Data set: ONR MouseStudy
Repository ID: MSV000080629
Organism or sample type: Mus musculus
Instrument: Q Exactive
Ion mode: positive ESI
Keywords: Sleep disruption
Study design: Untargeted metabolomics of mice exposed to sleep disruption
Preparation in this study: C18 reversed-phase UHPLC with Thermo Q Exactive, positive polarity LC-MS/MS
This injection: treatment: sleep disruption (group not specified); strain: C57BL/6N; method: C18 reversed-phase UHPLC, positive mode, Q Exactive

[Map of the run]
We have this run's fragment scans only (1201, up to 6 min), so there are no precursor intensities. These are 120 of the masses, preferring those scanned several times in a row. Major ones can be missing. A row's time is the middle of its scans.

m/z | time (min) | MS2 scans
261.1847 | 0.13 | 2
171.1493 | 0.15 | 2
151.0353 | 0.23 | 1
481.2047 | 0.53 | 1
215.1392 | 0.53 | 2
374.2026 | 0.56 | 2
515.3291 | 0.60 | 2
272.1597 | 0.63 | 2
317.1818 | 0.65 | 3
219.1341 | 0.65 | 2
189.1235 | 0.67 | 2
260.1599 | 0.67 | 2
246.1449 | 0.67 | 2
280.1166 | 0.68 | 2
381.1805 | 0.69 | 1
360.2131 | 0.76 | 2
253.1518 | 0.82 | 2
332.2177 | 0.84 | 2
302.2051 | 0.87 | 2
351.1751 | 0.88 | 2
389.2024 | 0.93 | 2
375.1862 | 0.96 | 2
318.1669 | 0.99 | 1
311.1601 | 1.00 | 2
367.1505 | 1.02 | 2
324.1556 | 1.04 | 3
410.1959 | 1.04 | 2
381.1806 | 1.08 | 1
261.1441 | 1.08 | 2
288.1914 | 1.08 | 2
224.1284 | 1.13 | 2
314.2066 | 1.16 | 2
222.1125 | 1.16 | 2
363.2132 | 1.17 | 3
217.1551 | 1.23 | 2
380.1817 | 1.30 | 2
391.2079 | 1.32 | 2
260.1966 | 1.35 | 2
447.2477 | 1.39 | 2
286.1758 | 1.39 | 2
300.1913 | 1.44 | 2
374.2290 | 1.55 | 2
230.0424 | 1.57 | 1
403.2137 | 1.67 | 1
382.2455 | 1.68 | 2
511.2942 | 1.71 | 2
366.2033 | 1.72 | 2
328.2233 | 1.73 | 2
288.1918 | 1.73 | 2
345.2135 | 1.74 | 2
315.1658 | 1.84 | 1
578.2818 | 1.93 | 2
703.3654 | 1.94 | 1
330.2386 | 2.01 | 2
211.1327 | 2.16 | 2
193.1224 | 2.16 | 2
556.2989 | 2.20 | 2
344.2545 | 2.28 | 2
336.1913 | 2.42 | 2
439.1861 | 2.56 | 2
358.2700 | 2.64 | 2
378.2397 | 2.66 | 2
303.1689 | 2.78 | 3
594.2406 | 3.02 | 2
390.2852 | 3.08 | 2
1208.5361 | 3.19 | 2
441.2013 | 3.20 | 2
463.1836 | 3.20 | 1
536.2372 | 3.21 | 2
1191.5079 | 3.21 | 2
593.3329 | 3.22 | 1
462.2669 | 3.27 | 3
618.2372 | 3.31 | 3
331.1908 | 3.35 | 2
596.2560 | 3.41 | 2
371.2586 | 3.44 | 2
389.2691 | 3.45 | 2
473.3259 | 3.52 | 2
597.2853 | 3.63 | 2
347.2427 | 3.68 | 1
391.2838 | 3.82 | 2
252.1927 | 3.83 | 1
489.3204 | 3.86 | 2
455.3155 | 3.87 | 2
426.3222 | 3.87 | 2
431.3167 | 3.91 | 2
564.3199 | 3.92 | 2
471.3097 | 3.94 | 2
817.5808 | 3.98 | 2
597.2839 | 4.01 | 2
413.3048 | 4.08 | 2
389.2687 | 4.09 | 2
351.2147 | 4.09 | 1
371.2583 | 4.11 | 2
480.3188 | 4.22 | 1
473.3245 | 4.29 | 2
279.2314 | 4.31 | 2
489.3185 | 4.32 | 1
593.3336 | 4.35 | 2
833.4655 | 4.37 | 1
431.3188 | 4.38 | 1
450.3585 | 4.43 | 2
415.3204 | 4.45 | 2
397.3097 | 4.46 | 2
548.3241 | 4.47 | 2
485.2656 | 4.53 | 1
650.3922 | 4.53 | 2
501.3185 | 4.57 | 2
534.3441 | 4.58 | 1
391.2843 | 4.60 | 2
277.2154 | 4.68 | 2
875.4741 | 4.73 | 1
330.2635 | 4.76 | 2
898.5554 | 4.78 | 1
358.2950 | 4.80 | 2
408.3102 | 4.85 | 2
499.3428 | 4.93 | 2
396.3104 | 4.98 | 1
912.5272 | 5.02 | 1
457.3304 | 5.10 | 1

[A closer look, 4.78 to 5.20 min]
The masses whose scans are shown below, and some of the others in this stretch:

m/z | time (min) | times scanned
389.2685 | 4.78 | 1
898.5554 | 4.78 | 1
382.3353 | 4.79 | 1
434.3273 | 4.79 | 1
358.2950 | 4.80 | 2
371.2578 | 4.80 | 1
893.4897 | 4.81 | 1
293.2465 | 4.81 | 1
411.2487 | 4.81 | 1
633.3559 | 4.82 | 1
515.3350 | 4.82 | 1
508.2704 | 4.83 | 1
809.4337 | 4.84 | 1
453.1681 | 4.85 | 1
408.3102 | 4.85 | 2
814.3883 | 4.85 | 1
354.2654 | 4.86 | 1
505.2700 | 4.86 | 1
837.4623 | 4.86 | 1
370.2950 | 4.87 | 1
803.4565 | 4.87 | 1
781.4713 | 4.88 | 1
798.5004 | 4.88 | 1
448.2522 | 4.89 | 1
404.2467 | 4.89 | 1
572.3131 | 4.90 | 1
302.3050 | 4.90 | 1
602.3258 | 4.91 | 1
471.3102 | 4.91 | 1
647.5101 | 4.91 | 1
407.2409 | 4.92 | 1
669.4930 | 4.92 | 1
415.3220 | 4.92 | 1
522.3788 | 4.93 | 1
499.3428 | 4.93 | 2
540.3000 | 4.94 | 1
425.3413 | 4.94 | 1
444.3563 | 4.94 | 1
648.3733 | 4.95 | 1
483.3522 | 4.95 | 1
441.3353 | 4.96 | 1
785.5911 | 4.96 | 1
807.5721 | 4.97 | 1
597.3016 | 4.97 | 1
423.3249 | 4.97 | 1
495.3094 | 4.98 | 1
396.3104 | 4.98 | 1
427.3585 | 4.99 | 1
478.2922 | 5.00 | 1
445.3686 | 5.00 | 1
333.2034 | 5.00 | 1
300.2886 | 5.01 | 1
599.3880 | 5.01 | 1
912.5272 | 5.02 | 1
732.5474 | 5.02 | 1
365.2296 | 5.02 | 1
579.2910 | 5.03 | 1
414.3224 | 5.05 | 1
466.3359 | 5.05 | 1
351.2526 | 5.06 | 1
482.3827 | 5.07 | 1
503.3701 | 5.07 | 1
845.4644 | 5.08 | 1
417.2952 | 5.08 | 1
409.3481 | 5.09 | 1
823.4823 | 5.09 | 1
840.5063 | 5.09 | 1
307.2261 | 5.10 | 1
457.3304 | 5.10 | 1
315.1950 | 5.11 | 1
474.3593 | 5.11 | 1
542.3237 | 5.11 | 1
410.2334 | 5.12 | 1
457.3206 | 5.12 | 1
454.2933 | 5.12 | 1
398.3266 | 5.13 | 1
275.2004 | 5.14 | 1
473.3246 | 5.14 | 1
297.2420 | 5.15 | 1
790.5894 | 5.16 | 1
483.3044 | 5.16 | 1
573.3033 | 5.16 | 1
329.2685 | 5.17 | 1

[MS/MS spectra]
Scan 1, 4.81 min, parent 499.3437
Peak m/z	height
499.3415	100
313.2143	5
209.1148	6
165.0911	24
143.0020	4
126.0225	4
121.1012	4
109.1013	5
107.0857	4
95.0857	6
Small ions: 121.1012 C9H13+, 109.1013 C8H13+, 107.0857 C8H11+, 95.0857 C7H11+. No confident formula. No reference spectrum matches.

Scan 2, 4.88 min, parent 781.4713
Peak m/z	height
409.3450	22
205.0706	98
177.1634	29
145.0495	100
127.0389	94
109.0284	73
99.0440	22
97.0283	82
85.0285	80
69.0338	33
C42H69O13+; most likely C42H68O13 as [M+H]+. No structure assigned.
Assigned peaks: 409.3450 C29H45O+; 205.0706 C8H13O6+; 177.1634 C13H21+; 145.0495 C6H9O4+; 127.0389 C6H7O3+; 109.0284 C6H5O2+; 99.0440 C5H7O2+; 97.0283 C5H5O2+; 85.0285 C4H5O2+; 69.0338 C4H5O+

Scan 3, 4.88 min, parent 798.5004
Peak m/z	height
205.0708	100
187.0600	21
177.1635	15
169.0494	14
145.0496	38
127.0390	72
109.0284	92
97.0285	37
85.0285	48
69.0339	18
Appears at about the same time as scan 2, and the two masses fit one molecule, C42H68O13, as [M+H]+ there and [M+NH4]+ here. The ion is then C42H72NO13+.
Assigned peaks: 205.0708 C8H13O6+; 187.0600 C8H11O5+; 177.1635 C13H21+; 169.0494 C8H9O4+; 145.0496 C6H9O4+; 127.0390 C6H7O3+; 109.0284 C6H5O2+; 97.0285 C5H5O2+; 85.0285 C4H5O2+; 69.0339 C4H5O+

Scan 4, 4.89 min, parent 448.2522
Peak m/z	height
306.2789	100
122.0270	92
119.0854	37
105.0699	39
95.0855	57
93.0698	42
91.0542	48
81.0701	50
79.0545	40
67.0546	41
Candidate ion formulas, none certain: C25H38NO4S+, score 0.60. If right, neutral C25H37NO4S, [M+H]+. Assuming C25H38NO4S+: fragment formulas: 122.0270 C3H8NO2S+, 119.0854 C9H11+, 105.0699 C8H9+, 95.0855 C7H11+, 93.0698 C7H9+, 91.0542 C7H7+, 81.0701 C6H9+, 79.0545 C6H7+, 67.0546 C5H7+. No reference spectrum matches.

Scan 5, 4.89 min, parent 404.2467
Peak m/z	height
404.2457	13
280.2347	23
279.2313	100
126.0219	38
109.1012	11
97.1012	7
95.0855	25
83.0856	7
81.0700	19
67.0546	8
Tentative composition C20H38NO5S+.
Assigned peaks: 404.2457 C20H38NO5S+ precursor; 279.2313 C18H31O2+; 126.0219 C2H8NO3S+; 109.1012 C8H13+; 97.1012 C7H13+; 95.0855 C7H11+; 83.0856 C6H11+; 81.0700 C6H9+; 67.0546 C5H7+

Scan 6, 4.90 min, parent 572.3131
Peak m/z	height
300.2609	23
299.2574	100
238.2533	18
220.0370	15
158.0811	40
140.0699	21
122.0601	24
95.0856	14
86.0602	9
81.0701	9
Small ions: 95.0856 C7H11+, 86.0602 C4H8NO+, 81.0701 C6H9+. No confident formula. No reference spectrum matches.

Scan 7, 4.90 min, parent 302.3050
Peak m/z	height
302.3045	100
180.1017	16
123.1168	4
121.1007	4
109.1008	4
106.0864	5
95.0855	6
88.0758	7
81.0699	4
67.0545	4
The ion is C18H40NO2+. Likely class: Fatty Acyls.
Assigned peaks: 302.3045 C18H40NO2+ precursor; 123.1168 C9H15+; 121.1007 C9H13+; 109.1008 C8H13+; 95.0855 C7H11+; 81.0699 C6H9+; 67.0545 C5H7+

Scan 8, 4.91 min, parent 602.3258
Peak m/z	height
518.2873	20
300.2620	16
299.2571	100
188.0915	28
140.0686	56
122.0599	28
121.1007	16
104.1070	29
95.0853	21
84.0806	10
Small ions: 121.1007 C9H13+, 104.1070 C5H14NO+, 95.0853 C7H11+, 84.0806 C5H10N+. Commonly read as 104.1070 (choline), though other structures fit. No confident formula. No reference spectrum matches.

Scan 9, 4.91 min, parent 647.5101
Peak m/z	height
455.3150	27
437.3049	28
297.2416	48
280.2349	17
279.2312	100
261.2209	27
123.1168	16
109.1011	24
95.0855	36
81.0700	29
Tentative composition C36H71O9+. This ion alone may not settle the call.
Assigned peaks: 297.2416 C18H33O3+; 279.2312 C18H31O2+; 261.2209 C18H29O+; 123.1168 C9H15+; 109.1011 C8H13+; 95.0855 C7H11+; 81.0700 C6H9+

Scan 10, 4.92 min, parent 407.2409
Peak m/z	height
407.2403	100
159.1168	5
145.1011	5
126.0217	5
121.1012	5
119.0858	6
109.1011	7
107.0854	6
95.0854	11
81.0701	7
C21H36NaO6+; most likely C21H36O6 as [M+Na]+. No structure assigned.
Assigned peaks: 407.2403 C21H36NaO6+ precursor; 159.1168 C12H15+; 145.1011 C11H13+; 121.1012 C9H13+; 119.0858 C9H11+; 109.1011 C8H13+; 107.0854 C8H11+; 95.0854 C7H11+; 81.0701 C6H9+

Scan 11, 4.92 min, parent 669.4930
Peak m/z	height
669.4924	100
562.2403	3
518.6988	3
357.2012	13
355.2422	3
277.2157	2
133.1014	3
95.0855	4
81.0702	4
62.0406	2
Small ions: 133.1014 C10H13+, 95.0855 C7H11+, 81.0702 C6H9+. No confident formula. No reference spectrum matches.

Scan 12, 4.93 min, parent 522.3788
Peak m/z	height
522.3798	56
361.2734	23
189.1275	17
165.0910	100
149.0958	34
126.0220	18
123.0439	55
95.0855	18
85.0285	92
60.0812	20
C30H52NO6+; most likely C30H51NO6 as [M+H]+. No structure assigned.
Assigned peaks: 522.3798 C30H52NO6+ precursor; 361.2734 C23H37O3+; 189.1275 C13H17O+; 165.0910 C10H13O2+; 149.0958 C10H13O+; 123.0439 C7H7O2+; 95.0855 C7H11+; 85.0285 C4H5O2+; 60.0812 C3H10N+
Candidates for C30H51NO6 [M+H]+, with the chance of each: C[N+](C)(C)CC(CC(=O)[O-])OC(=O)CCCCCCCCCCCCCCCCc1cc(O)cc(O)c1 (in silico): 13%; CC(CCCCCCCCCCCCCCc1cc(O)cc(O)c1)C(=O)OC(CC(=O)[O-])C[N+](C)(C)C (in silico): 4%; something else: 83%

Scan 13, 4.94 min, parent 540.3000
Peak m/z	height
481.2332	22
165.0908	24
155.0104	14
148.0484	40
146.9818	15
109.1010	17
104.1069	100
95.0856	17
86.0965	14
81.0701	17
Small ions: 109.1010 C8H13+, 104.1069 C5H14NO+, 95.0856 C7H11+, 86.0965 C5H12N+, 81.0701 C6H9+. Commonly read as 104.1069 (choline), though other structures fit. No confident formula. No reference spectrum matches.

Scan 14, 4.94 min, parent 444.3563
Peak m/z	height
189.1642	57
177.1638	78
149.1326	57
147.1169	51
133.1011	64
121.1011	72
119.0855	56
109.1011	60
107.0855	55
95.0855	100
The ion is C29H47O3+. What was isolated is the M+1 isotope of that ion.

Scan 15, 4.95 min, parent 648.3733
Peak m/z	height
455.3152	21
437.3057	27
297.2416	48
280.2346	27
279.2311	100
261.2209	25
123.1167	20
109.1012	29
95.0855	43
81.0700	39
Small ions: 123.1167 C9H15+, 109.1012 C8H13+, 95.0855 C7H11+, 81.0700 C6H9+. No confident formula. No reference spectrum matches.

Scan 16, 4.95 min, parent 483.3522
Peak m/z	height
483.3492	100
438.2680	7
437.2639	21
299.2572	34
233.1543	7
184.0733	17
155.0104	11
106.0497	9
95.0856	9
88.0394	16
Small ions: 106.0497 C3H8NO3+, 95.0856 C7H11+, 88.0394 C3H6NO2+. No confident formula. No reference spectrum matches.

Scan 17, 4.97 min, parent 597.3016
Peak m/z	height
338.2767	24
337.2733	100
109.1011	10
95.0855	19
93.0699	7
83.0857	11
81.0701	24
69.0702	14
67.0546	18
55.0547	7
Tentatively the lipid LPI 18:2 (C27H49O12P, [M+H]+).
Assigned peaks: 337.2733 C21H37O3+; 109.1011 C8H13+; 95.0855 C7H11+; 93.0699 C7H9+; 83.0857 C6H11+; 81.0701 C6H9+; 69.0702 C5H9+; 67.0546 C5H7+; 55.0547 C4H7+

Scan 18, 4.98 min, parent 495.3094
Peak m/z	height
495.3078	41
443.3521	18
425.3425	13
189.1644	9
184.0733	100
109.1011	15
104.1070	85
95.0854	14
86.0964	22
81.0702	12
Small ions: 109.1011 C8H13+, 104.1070 C5H14NO+, 95.0854 C7H11+, 86.0964 C5H12N+, 81.0702 C6H9+. Commonly read as 104.1070 (choline), though other structures fit. No confident formula. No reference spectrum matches.

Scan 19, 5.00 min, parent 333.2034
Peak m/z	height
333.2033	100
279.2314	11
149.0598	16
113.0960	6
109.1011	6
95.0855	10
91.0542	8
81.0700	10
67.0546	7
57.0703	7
Tentative composition C18H30NaO4+.
Assigned peaks: 333.2033 C18H30NaO4+ precursor; 149.0598 C9H9O2+; 113.0960 C7H13O+; 109.1011 C8H13+; 95.0855 C7H11+; 91.0542 C7H7+; 81.0700 C6H9+; 67.0546 C5H7+; 57.0703 C4H9+

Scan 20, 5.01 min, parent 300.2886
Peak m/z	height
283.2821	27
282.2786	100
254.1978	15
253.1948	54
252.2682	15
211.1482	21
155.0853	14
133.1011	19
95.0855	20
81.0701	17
C18H38NO2+; most likely C18H37NO2 as [M+H]+. No structure assigned.
Assigned peaks: 282.2786 C18H36NO+; 252.2682 C17H34N+; 133.1011 C10H13+; 95.0855 C7H11+; 81.0701 C6H9+
Candidates for C18H37NO2 [M+H]+, with the chance of each: 6-dodecyl-2-(hydroxymethyl)piperidin-3-ol, CCCCCCCCCCCCC1CCC(O)C(CO)N1: 8%; 5-dodecyl-2-(hydroxymethyl)piperidin-3-ol, CCCCCCCCCCCCC1CNC(CO)C(O)C1: 5%; 1-[(2S,3R)-3-(hydroxymethyl)aziridin-2-yl]pentadecan-1-ol, CCCCCCCCCCCCCCC(O)C1NC1CO: 4%; something else: 83%

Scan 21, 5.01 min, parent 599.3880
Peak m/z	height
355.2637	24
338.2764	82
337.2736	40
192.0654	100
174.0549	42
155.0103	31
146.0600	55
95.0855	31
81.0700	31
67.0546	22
Small ions: 95.0855 C7H11+, 81.0700 C6H9+, 67.0546 C5H7+. No confident formula. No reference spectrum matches.

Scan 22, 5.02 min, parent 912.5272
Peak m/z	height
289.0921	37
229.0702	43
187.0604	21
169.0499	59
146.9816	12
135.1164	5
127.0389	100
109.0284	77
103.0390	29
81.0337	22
C47H78NO16+; most likely C47H74O16 as [M+NH4]+. No structure assigned.
Assigned peaks: 289.0921 C12H17O8+; 229.0702 C10H13O6+; 187.0604 C8H11O5+; 169.0499 C8H9O4+; 135.1164 C10H15+; 127.0389 C6H7O3+; 109.0284 C6H5O2+; 103.0390 C4H7O3+; 81.0337 C5H5O+

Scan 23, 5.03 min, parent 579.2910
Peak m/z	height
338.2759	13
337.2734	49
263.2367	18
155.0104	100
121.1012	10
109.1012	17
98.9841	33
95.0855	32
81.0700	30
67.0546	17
Elutes with scan 17, and together they fit one molecule, C27H49O12P, as [M+H]+ there and [M+H-H2O]+ here. That would make the ion C27H48O11P+.
Assigned peaks: 337.2734 C21H37O3+; 263.2367 C18H31O+; 155.0104 C3H8O5P+; 121.1012 C9H13+; 109.1012 C8H13+; 98.9841 H4O4P+; 95.0855 C7H11+; 81.0700 C6H9+; 67.0546 C5H7+

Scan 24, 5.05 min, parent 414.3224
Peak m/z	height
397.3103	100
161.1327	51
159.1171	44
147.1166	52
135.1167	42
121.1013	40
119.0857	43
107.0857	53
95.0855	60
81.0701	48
Tentative composition C23H44NO5+.
Assigned peaks: 161.1327 C12H17+; 159.1171 C12H15+; 147.1166 C11H15+; 135.1167 C10H15+; 121.1013 C9H13+; 119.0857 C9H11+; 107.0857 C8H11+; 95.0855 C7H11+; 81.0701 C6H9+

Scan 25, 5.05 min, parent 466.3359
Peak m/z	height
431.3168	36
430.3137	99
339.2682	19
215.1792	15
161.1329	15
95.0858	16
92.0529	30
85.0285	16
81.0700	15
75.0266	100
Tentatively CSCCNC(=O)CCC(C)C1CCC2C3CCC4CC(O)CCC4(C)C3CC(O)C12C or a related isomer (C27H47NO3S, [M+H]+). Likely class: Steroids and steroid derivatives.
Assigned peaks: 430.3137 C27H44NOS+; 339.2682 C24H35O+; 215.1792 C16H23+; 161.1329 C12H17+; 95.0858 C7H11+; 92.0529 C3H10NS+; 85.0285 C4H5O2+; 81.0700 C6H9+; 75.0266 C3H7S+
Candidates for C27H47NO3S [M+H]+, with the chance of each: CSCCNC(=O)CCC(C)C1CCC2C3CCC4CC(O)CCC4(C)C3CC(O)C12C: 43%; CSCCNC(=O)CCC(C)C1CCC2C3C(O)CC4CC(O)CCC4(C)C3CCC12C: 19%; something else: 38%

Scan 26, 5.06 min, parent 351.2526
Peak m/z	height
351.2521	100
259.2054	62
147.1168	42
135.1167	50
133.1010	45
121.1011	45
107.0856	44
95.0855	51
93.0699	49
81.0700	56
Tentatively the lipid MG 18:4 (C21H34O4, [M+H]+).
Assigned peaks: 351.2521 C21H35O4+ precursor; 259.2054 C18H27O+; 147.1168 C11H15+; 135.1167 C10H15+; 133.1010 C10H13+; 121.1011 C9H13+; 107.0856 C8H11+; 95.0855 C7H11+; 93.0699 C7H9+; 81.0700 C6H9+

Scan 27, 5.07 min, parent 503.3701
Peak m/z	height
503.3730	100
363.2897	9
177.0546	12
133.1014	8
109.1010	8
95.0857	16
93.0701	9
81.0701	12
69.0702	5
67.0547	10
Small ions: 133.1014 C10H13+, 109.1010 C8H13+, 95.0857 C7H11+, 93.0701 C7H9+, 81.0701 C6H9+, 69.0702 C5H9+, 67.0547 C5H7+. No confident formula. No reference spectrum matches.

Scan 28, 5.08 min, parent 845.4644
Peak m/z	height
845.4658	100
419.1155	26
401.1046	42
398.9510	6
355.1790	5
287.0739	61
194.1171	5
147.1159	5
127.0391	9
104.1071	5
C44H70NaO14+; most likely C44H70O14 as [M+Na]+. No structure assigned. This ion alone may not settle the call.
Assigned peaks: 845.4658 C44H70NaO14+ precursor; 419.1155 C15H24NaO12+; 401.1046 C15H22NaO11+; 287.0739 C10H16NaO8+; 147.1159 C11H15+; 127.0391 C6H7O3+

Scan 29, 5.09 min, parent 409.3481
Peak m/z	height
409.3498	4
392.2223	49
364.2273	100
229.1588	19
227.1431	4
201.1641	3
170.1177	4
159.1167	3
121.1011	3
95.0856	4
Tentative composition C29H45O+. A better scan would help confirm this. Much of the strong signal is not assigned to this ion.

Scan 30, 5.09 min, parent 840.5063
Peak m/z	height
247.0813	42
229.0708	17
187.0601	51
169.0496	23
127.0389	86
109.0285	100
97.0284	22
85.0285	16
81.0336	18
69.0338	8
Comes out with scan 28, and the two masses fit one molecule, C44H70O14, as [M+Na]+ there and [M+NH4]+ here. Without that clue: Small ions: 85.0285 C4H5O2+, 81.0336 C5H5O+, 69.0338 C4H5O+. No confident formula. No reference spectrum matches.

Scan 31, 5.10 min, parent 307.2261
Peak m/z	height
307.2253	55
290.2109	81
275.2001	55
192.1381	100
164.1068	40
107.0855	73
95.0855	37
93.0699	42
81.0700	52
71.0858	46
The ion is C19H31O3+.
Assigned peaks: 307.2253 C19H31O3+ precursor; 275.2001 C18H27O2+; 107.0855 C8H11+; 95.0855 C7H11+; 93.0699 C7H9+; 81.0700 C6H9+; 71.0858 C5H11+

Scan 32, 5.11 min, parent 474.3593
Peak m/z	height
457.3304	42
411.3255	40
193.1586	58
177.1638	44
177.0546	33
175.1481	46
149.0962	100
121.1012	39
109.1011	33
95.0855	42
C29H48NO4+; most likely C29H44O4 as [M+NH4]+. No structure assigned. A better scan would help confirm this.
Assigned peaks: 457.3304 C29H45O4+; 411.3255 C28H43O2+; 193.1586 C13H21O+; 177.1638 C13H21+; 177.0546 C10H9O3+; 175.1481 C13H19+; 149.0962 C10H13O+; 121.1012 C9H13+; 109.1011 C8H13+; 95.0855 C7H11+
Candidates for C29H44O4 [M+NH4]+, with the chance of each: CC(C)=CCCC1=C2C(CC3(C)C2CC(O)C2C4(C)CCC(O)C(C)C4CCC23C)OC1=O: 5%; 30-Norhederagenin, C=C1CCC2(C(=O)O)CCC3(C)C(=CCC4C5(C)CCC(O)C(C)(CO)C5CCC43C)C2C1: 3%; CC1CCCC2(C(=O)O)CCC3(C)C(=CCC4C5(C)CC(=O)C(O)C(C)(C)C5CCC43C)C12: 3%; something else: 89%

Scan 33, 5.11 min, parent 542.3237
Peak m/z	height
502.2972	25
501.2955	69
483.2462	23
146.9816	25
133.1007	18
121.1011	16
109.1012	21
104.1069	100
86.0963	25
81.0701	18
Tentative composition C28H49NO7P+. A better scan would help confirm this.
Assigned peaks: 501.2955 C26H46O7P+; 133.1007 C10H13+; 121.1011 C9H13+; 109.1012 C8H13+; 104.1069 C5H14NO+; 86.0963 C5H12N+; 81.0701 C6H9+

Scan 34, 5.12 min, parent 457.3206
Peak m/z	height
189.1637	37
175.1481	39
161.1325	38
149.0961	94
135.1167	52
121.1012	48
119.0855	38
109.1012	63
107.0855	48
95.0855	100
Small ions: 161.1325 C12H17+, 135.1167 C10H15+, 121.1012 C9H13+, 119.0855 C9H11+, 109.1012 C8H13+, 107.0855 C8H11+, 95.0855 C7H11+. Candidate ion formulas, none certain: C31H41N2O+, score 0.40. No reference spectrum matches.

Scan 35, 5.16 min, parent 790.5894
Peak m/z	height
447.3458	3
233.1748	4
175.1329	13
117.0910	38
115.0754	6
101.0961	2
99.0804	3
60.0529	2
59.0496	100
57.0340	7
Likely CC(O)COC(C)COC(C)COC(C)COC(C)COC(C)COC(C)COC(C)COC(C)COC(C)COC(C)COC(C)COC(C)CO (C39H80O14, [M+NH4]+). Likely class: Organooxygen compounds.
Assigned peaks: 233.1748 C12H25O4+; 175.1329 C9H19O3+; 117.0910 C6H13O2+; 115.0754 C6H11O2+; 59.0496 C3H7O+; 57.0340 C3H5O+
Candidates for C39H80O14 [M+NH4]+, with the chance of each: CC(O)COC(C)COC(C)COC(C)COC(C)COC(C)COC(C)COC(C)COC(C)COC(C)COC(C)COC(C)COC(C)CO: 77%; something else: 23%

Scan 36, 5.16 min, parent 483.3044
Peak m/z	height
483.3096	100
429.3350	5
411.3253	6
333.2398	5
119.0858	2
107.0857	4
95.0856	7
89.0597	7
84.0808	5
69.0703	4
Small ions: 119.0858 C9H11+, 107.0857 C8H11+, 95.0856 C7H11+, 89.0597 C4H9O2+, 84.0808 C5H10N+, 69.0703 C5H9+. Commonly read as 89.0597 (polyethylene glycol unit), 84.0808 (lysine or pipecolate immonium), though other structures fit. No confident formula. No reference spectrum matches.

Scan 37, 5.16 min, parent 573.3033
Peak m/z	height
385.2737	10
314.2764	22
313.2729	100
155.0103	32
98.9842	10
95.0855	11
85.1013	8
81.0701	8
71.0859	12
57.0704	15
Probably LPI 16:0, C25H49O12P, as [M+H]+.
Assigned peaks: 313.2729 C19H37O3+; 155.0103 C3H8O5P+; 98.9842 H4O4P+; 95.0855 C7H11+; 85.1013 C6H13+; 81.0701 C6H9+; 71.0859 C5H11+; 57.0704 C4H9+

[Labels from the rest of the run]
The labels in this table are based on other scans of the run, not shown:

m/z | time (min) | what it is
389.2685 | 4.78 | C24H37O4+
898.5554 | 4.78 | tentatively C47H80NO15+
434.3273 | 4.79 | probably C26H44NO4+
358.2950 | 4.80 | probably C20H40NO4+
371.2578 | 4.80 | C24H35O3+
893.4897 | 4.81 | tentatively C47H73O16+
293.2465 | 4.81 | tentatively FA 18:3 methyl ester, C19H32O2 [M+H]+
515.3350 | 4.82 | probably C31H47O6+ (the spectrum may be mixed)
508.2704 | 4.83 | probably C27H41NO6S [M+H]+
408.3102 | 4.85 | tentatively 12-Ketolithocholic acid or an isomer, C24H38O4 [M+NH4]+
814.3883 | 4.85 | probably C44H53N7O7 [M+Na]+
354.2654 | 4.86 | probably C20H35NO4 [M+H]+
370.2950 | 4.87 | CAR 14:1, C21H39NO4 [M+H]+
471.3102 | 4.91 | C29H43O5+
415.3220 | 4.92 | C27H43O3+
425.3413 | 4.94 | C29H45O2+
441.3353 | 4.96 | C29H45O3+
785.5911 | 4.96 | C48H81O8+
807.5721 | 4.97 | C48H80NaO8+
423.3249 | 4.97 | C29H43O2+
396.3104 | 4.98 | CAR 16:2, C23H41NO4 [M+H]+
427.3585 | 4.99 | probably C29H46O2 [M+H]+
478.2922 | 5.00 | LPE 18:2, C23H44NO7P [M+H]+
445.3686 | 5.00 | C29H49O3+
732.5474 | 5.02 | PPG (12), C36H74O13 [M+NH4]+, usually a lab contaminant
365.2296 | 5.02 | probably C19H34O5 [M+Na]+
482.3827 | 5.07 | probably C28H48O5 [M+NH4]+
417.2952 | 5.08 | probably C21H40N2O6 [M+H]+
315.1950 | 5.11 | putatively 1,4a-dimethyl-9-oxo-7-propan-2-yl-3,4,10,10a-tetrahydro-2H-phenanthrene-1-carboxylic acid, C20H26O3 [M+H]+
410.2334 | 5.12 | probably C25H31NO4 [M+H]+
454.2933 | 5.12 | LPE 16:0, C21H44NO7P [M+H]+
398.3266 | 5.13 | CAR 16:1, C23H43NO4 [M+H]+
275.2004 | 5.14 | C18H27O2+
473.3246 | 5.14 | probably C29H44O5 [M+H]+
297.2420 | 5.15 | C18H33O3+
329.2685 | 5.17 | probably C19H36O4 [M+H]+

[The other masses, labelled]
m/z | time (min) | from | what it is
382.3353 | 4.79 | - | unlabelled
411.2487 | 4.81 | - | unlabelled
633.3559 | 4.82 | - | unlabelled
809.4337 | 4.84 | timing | probably [M+NH4]+ of the molecule that gives 814.3883 (C44H53N7O7)
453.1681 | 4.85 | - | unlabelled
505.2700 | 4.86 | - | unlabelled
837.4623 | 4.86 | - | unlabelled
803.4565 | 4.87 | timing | probably [M+Na]+ of the molecule that gives 781.4713 (C42H68O13)
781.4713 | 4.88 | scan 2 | probably C42H68O13 [M+H]+
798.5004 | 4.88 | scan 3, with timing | probably [M+NH4]+ of the molecule that gives 781.4713 (C42H68O13)
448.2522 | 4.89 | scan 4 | unlabelled
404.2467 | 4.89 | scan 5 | tentatively C20H38NO5S+
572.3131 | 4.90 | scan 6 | unlabelled
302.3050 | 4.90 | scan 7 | C18H40NO2+
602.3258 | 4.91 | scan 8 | unlabelled
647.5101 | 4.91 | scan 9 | tentatively C36H71O9+
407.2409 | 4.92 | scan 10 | probably C21H36O6 [M+Na]+
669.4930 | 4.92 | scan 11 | unlabelled
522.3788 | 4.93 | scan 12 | probably C30H51NO6 [M+H]+
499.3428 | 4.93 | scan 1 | unlabelled
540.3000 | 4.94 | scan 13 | unlabelled
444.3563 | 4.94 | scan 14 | perhaps an isotope peak of C29H47O3+
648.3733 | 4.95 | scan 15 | unlabelled
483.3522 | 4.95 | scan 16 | unlabelled
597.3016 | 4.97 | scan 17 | tentatively LPI 18:2, C27H49O12P [M+H]+
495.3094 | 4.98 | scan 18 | unlabelled
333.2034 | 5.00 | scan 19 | tentatively C18H30NaO4+
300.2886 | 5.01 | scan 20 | probably C18H37NO2 [M+H]+
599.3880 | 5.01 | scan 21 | unlabelled
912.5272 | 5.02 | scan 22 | probably C47H74O16 [M+NH4]+
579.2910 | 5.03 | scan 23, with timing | probably [M+H-H2O]+ of the molecule that gives 597.3016 (tentatively LPI 18:2)
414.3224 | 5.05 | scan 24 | tentatively C23H44NO5+
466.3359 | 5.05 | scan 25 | tentatively CSCCNC(=O)CCC(C)C1CCC2C3CCC4CC(O)CCC4(C)C3CC(O)C12C or an isomer, C27H47NO3S [M+H]+
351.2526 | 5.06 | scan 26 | tentatively MG 18:4, C21H34O4 [M+H]+
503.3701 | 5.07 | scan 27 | unlabelled
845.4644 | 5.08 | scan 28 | probably C44H70O14 [M+Na]+
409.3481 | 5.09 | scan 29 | tentatively C29H45O+ (the spectrum may be mixed)
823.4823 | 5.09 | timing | probably [M+H]+ of the molecule that gives 845.4644 (C44H70O14)
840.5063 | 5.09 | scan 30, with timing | probably [M+NH4]+ of the molecule that gives 845.4644 (C44H70O14)
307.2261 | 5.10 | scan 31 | C19H31O3+
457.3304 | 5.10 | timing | probably [M+H]+ of the molecule that gives 474.3593 (C29H44O4)
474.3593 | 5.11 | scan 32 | probably C29H44O4 [M+NH4]+
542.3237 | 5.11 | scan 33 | tentatively C28H49NO7P+
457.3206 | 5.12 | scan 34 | unlabelled
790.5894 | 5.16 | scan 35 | likely CC(O)COC(C)COC(C)COC(C)COC(C)COC(C)COC(C)COC(C)COC(C)COC(C)COC(C)COC(C)COC(C)CO, C39H80O14 [M+NH4]+, usually a lab contaminant
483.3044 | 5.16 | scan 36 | unlabelled
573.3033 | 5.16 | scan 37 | likely LPI 16:0, C25H49O12P [M+H]+

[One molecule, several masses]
- At 4.85 min, 2 masses probably come from one molecule, C44H53N7O7: 814.3883 [M+Na]+ and 809.4337 [M+NH4]+.
- At 4.88 min, 3 masses probably come from one molecule, C42H68O13: 781.4713 [M+H]+, 803.4565 [M+Na]+ and 798.5004 [M+NH4]+.
- At 4.97 min, 2 masses probably come from one molecule, tentatively LPI 18:2 (C27H49O12P): 597.3016 [M+H]+ and 579.2910 [M+H-H2O]+.
- At 5.08 min, 3 masses probably come from one molecule, C44H70O14: 845.4644 [M+Na]+, 823.4823 [M+H]+ and 840.5063 [M+NH4]+.
- At 5.11 min, 2 masses probably come from one molecule, C29H44O4: 474.3593 [M+NH4]+ and 457.3304 [M+H]+.